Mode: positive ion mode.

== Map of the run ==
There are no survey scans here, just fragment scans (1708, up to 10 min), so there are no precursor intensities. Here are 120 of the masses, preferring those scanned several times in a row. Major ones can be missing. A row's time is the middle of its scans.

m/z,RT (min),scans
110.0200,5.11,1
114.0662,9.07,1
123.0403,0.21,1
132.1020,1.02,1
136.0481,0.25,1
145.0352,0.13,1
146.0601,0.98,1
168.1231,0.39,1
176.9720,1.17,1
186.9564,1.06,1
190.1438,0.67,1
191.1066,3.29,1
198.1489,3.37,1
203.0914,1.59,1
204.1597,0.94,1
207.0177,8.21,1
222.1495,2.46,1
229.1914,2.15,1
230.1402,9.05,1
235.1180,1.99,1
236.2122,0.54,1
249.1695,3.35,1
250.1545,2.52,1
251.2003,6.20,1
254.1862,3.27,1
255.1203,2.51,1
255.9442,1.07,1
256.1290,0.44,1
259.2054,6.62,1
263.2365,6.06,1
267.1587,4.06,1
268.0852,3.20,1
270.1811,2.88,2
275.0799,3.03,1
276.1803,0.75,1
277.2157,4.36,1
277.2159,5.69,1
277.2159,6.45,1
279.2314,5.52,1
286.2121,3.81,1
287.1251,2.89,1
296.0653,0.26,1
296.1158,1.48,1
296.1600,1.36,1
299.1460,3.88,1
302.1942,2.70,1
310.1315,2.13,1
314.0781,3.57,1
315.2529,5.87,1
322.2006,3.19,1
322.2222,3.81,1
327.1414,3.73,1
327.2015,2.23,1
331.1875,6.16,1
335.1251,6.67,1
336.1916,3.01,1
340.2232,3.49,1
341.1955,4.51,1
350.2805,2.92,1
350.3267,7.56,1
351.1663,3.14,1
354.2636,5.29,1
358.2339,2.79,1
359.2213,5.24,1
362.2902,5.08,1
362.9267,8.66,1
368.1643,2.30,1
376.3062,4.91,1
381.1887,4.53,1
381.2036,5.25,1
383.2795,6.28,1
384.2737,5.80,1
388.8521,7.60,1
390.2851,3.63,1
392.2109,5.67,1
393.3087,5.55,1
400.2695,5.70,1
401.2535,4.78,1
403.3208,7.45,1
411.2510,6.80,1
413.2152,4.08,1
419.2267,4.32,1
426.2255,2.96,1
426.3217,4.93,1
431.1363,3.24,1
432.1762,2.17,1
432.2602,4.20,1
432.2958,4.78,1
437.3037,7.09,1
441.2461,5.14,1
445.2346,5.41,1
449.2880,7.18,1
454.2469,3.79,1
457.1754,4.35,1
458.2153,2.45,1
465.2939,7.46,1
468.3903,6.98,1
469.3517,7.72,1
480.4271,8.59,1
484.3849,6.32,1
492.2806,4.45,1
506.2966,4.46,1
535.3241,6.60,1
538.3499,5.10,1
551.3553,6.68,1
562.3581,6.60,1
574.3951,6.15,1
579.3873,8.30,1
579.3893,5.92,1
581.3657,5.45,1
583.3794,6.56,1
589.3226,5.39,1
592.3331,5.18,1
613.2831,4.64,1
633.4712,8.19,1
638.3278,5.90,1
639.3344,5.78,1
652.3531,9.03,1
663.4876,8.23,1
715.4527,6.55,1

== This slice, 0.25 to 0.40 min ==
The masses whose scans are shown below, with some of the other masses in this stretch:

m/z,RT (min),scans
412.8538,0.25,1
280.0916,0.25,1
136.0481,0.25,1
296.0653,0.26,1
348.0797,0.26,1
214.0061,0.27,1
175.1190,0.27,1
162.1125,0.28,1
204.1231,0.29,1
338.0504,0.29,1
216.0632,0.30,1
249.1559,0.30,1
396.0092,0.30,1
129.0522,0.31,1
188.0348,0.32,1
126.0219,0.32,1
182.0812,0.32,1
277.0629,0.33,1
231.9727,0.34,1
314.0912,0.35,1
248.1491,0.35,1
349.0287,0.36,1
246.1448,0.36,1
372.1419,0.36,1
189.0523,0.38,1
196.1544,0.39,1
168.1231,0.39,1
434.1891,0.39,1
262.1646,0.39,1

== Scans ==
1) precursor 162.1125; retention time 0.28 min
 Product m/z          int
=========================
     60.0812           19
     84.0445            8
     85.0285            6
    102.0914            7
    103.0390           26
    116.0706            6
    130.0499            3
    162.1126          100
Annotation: The ion is C7H16NO3+. (p = 1.00). Class: Organonitrogen compounds.
Annotated peaks: 60.0812 C3H10N+ (loss of C4H6O3) | 84.0445 C4H6NO+ | 85.0285 C4H5O2+ | 102.0914 C5H12NO+ (loss of C2H4O2) | 103.0390 C4H7O3+ (loss of C3H9N) | 116.0706 C5H10NO2+ (loss of C2H6O) | 162.1126 precursor

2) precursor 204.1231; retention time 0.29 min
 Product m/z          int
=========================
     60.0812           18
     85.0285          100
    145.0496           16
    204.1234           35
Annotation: The ion is C9H18NO4+. (p = 1.00). Class: Carboxylic acids and derivatives.
Annotated peaks: 60.0812 C3H10N+ (loss of C6H8O4) | 85.0285 C4H5O2+ (loss of C5H13NO2) | 145.0496 C6H9O4+ (loss of C3H9N) | 204.1234 precursor

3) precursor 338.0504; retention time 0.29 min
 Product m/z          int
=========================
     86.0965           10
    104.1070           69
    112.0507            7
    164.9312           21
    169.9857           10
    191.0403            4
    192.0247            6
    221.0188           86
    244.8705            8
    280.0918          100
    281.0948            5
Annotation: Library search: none. Formula: undetermined. Low-mass fragments fit 104.1070 C5H14NO+, 86.0965 C5H12N+. Possible markers: 104.1070 (choline).

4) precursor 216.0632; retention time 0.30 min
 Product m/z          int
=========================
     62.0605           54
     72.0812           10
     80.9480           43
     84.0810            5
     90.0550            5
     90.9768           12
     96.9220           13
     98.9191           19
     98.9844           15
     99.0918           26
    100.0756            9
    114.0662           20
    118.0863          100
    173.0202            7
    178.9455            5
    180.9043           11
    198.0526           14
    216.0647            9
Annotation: C5H15NO6P+; most likely C5H14NO6P as [M+H]+. No structure assigned. (p = 0.76).
Candidates for C5H14NO6P [M+H]+, with the chance of each: CC(NCCOP(=O)(O)O)C(O)O, p=0.14 | O=P(O)(O)OCCNCC(O)CO, p=0.06 | glycerol-3-phosphoethanolamine, NCCOP(=O)(O)OCC(O)CO, p=0.04 | other, p=0.76
Annotated peaks: 62.0605 C2H8NO+ (loss of C3H7O5P) | 72.0812 C4H10N+ (loss of CH5O6P) | 84.0810 C5H10N+ | 90.0550 C3H8NO2+ (loss of C2H7O4P) | 98.9844 H4O4P+ (loss of C5H11NO2) | 100.0756 C5H10NO+ | 118.0863 C5H12NO2+ (loss of H3PO4) | 173.0202 C3H10O6P+ (loss of C2H5N) | 198.0526 C5H13NO5P+ (loss of H2O) | 216.0647 precursor

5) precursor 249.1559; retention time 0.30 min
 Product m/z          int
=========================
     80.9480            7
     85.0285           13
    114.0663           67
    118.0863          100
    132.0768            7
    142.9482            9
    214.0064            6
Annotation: The ion is C9H21N4O4+. Another ion of the same compound would help confirm this. (p = 0.97).
Annotated peaks: 85.0285 C4H5O2+ (loss of C5H16N4O2) | 114.0663 C4H8N3O+ (loss of C5H13NO3) | 118.0863 C5H12NO2+ (loss of C4H9N3O2) | 132.0768 C4H10N3O2+ (loss of C5H11NO2)

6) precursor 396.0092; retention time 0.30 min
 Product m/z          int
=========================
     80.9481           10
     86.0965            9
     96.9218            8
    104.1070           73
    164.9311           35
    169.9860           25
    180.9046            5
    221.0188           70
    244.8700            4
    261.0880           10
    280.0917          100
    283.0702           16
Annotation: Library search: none. Formula: undetermined. Low-mass fragments fit 104.1070 C5H14NO+, 86.0965 C5H12N+. Possible markers: 104.1070 (choline).

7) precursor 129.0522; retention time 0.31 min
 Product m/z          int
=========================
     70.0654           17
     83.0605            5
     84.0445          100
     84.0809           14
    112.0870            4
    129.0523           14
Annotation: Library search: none. Formula: undetermined. Low-mass fragments fit 84.0445 C4H6NO+. Possible markers: 84.0445 (glutamate or glutamine fragment).

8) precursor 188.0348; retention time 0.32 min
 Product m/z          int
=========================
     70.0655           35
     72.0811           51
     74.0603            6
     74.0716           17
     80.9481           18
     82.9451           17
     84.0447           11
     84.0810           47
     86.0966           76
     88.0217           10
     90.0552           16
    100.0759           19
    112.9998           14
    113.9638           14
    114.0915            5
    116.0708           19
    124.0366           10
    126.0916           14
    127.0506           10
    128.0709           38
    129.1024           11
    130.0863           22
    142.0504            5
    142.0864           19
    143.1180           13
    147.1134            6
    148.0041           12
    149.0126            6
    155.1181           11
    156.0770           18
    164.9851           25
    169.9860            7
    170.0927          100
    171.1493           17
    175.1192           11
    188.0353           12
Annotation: Tentative composition C5H11NNaO3S+. This spectrum alone may not be enough to confirm it.

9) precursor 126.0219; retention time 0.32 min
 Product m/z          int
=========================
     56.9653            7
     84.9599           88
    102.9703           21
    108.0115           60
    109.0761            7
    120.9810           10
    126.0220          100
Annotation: Taurine, NCCS(=O)(=O)O; C2H7NO3S, [M+H]+. No standard was run.

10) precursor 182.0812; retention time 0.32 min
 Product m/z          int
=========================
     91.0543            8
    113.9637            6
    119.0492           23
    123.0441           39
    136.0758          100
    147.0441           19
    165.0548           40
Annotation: Level 2: Tyrosine | C9H11NO3 | [M+H]+ | NC(Cc1ccc(O)cc1)C(=O)O Isomers are not excluded. Class: Carboxylic acids and derivatives.
Annotated peaks: 91.0543 C7H7+ (loss of C2H5NO3) | 119.0492 C8H7O+ (loss of CH5NO2) | 123.0441 C7H7O2+ (loss of C2H5NO) | 136.0758 C8H10NO+ (loss of CH2O2) | 147.0441 C9H7O2+ (loss of H2O + NH3) | 165.0548 C9H9O3+ (loss of NH3)

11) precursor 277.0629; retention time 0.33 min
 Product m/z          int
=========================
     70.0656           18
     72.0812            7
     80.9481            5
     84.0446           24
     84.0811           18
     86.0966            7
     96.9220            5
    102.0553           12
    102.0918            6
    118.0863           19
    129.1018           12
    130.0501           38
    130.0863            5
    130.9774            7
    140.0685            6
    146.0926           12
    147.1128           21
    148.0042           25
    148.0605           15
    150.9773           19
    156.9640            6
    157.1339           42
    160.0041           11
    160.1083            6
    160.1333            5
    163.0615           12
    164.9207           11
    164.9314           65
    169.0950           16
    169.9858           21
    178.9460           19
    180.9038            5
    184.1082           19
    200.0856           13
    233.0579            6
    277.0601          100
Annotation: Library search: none. Formula: undetermined. Low-mass fragments fit 84.0446 C4H6NO+, 72.0812 C4H10N+, 70.0656 C4H8N+. Possible markers: 84.0446 (glutamate or glutamine fragment), 70.0656 (proline immonium).

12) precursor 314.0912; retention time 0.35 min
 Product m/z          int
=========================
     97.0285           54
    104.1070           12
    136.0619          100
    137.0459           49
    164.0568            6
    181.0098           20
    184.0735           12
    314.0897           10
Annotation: [M+H]+ of C11H15N5O4S; best candidate, uncertain: 5'-Deoxy-5'-(methylsulfinyl)adenosine, C[S+]([O-])CC1OC(n2cnc3c(N)ncnc32)C(O)C1O. (p = 0.68). Class: 5'-deoxyribonucleosides.
Candidates for C11H15N5O4S [M+H]+, with the chance of each: 5'-Deoxy-5'-(methylsulfinyl)adenosine, C[S+]([O-])CC1OC(n2cnc3c(N)ncnc32)C(O)C1O, p=0.68 | other, p=0.32
Annotated peaks: 97.0285 C5H5O2+ | 136.0619 C5H6N5+ (loss of C6H10O4S) | 137.0459 C5H5N4O+ (loss of C6H11NO3S) | 164.0568 C6H6N5O+ (loss of C5H10O3S) | 314.0897 precursor

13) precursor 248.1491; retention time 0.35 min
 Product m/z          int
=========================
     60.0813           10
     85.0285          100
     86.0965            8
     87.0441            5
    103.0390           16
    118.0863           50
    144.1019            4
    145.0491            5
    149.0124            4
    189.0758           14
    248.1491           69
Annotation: Fragments are those of a acylcarnitine. Mass fits CAR 4:0;O, C11H21NO5, as [M+H]+. The places of the oxygens and of any double bond are not determined.
Annotated peaks: 60.0813 C3H10N+ (loss of C8H12O5) | 85.0285 C4H5O2+ (loss of C7H17NO3) | 86.0965 C5H12N+ (loss of C6H10O5) | 87.0441 C4H7O2+ (loss of C7H15NO3) | 103.0390 C4H7O3+ (loss of C7H15NO2) | 118.0863 C5H12NO2+ (loss of C6H10O3) | 144.1019 C7H14NO2+ (loss of C4H8O3) | 145.0491 C6H9O4+ (loss of C5H13NO) | 189.0758 C8H13O5+ (loss of C3H9N) | 248.1491 precursor

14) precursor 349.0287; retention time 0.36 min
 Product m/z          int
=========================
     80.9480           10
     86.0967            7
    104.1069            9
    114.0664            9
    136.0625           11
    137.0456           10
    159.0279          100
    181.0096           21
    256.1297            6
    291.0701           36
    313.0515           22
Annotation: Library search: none. Formula: undetermined. Precursor loses HCl to 313.0515. Low-mass fragments fit 104.1069 C5H14NO+, 86.0967 C5H12N+.

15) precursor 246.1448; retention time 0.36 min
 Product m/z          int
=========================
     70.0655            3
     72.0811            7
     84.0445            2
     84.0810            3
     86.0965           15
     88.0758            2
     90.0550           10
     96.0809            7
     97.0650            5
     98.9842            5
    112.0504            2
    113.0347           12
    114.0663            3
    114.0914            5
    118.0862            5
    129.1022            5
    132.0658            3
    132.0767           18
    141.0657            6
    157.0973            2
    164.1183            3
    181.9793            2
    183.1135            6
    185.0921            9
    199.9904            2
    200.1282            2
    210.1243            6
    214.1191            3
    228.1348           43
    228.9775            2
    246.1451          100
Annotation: C10H20N3O4+; most likely C10H19N3O4 as [M+H]+. No structure assigned. (p = 0.91).
Annotated peaks: 70.0655 C4H8N+ (loss of C6H12N2O4) | 72.0811 C4H10N+ (loss of C6H10N2O4) | 84.0445 C4H6NO+ (loss of C6H14N2O3) | 84.0810 C5H10N+ (loss of C5H10N2O4) | 86.0965 C5H12N+ (loss of C5H8N2O4) | 88.0758 C4H10NO+ (loss of C6H10N2O3) | 90.0550 C3H8NO2+ (loss of C7H12N2O2) | 96.0809 C6H10N+ (loss of C4H10N2O4) | 97.0650 C6H9O+ (loss of C4H11N3O3) | 112.0504 C4H6N3O+ (loss of C6H14O3) | 113.0347 C4H5N2O2+ (loss of C6H15NO2) | 114.0663 C4H8N3O+ (loss of C6H12O3) | 114.0914 C6H12NO+ (loss of C4H8N2O3) | 118.0862 C5H12NO2+ (loss of C5H8N2O2) | 129.1022 C6H13N2O+ (loss of C4H7NO3) | 132.0658 C5H10NO3+ (loss of C5H10N2O) | 132.0767 C4H10N3O2+ (loss of C6H10O2) | 141.0657 C6H9N2O2+ (loss of C4H11NO2) | 157.0973 C7H13N2O2+ (loss of C3H7NO2) | 164.1183 C9H14N3+ | 183.1135 C9H15N2O2+ (loss of CH5NO2) | 185.0921 C8H13N2O3+ (loss of C2H7NO) | 210.1243 C10H16N3O2+ (loss of 2 H2O) | 214.1191 C9H16N3O3+ (loss of CH4O) | 228.1348 C10H18N3O3+ (loss of H2O) | 246.1451 precursor

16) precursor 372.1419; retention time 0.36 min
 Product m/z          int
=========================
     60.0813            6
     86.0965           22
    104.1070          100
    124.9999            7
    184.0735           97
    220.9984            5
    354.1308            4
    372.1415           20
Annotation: C13H27NO9P+; most likely C13H26NO9P as [M+H]+. No structure assigned. (p = 0.97). Class: Glycerophospholipids.
Annotated peaks: 60.0813 C3H10N+ | 86.0965 C5H12N+ | 104.1070 C5H14NO+ | 124.9999 C2H6O4P+ | 184.0735 C5H15NO4P+ (loss of C8H12O5) | 354.1308 C13H25NO8P+ (loss of H2O) | 372.1415 precursor

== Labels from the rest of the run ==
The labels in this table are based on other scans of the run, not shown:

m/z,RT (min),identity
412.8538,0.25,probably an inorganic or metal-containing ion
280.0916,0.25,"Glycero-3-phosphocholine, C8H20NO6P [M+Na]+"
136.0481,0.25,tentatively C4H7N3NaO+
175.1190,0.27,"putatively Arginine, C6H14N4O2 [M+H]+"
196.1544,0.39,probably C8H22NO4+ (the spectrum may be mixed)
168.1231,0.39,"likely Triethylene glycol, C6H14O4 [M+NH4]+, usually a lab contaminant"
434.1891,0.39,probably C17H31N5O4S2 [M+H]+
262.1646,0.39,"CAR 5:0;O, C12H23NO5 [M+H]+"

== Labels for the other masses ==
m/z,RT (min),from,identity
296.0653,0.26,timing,probably [M+K]+ of the molecule that gives 280.0916 (Glycero-3-phosphocholine)
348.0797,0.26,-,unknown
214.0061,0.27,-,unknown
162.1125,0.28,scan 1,C7H16NO3+
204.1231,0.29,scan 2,C9H18NO4+
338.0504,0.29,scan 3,unknown
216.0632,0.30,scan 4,probably C5H14NO6P [M+H]+
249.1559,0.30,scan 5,probably C9H21N4O4+
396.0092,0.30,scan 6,unknown
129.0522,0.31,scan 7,unknown
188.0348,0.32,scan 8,tentatively C5H11NNaO3S+
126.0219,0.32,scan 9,"likely Taurine, C2H7NO3S [M+H]+"
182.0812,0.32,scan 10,"putatively Tyrosine, C9H11NO3 [M+H]+"
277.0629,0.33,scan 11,unknown
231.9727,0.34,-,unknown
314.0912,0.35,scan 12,"tentatively 5'-Deoxy-5'-(methylsulfinyl)adenosine, C11H15N5O4S [M+H]+"
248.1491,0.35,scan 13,"CAR 4:0;O, C11H21NO5 [M+H]+"
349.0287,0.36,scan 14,unknown
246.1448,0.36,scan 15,probably C10H19N3O4 [M+H]+
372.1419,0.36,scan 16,probably C13H26NO9P [M+H]+
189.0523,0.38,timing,"probably [M+K]+ of the molecule that gives 168.1231 (likely Triethylene glycol), usually a lab contaminant"

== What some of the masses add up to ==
- At 0.25 min, 2 masses probably come from one molecule, Glycero-3-phosphocholine (C8H20NO6P): 280.0916 [M+Na]+ and 296.0653 [M+K]+.
- At 0.39 min, 2 masses probably come from one molecule, likely Triethylene glycol (C6H14O4), usually a lab contaminant: 168.1231 [M+NH4]+ and 189.0523 [M+K]+.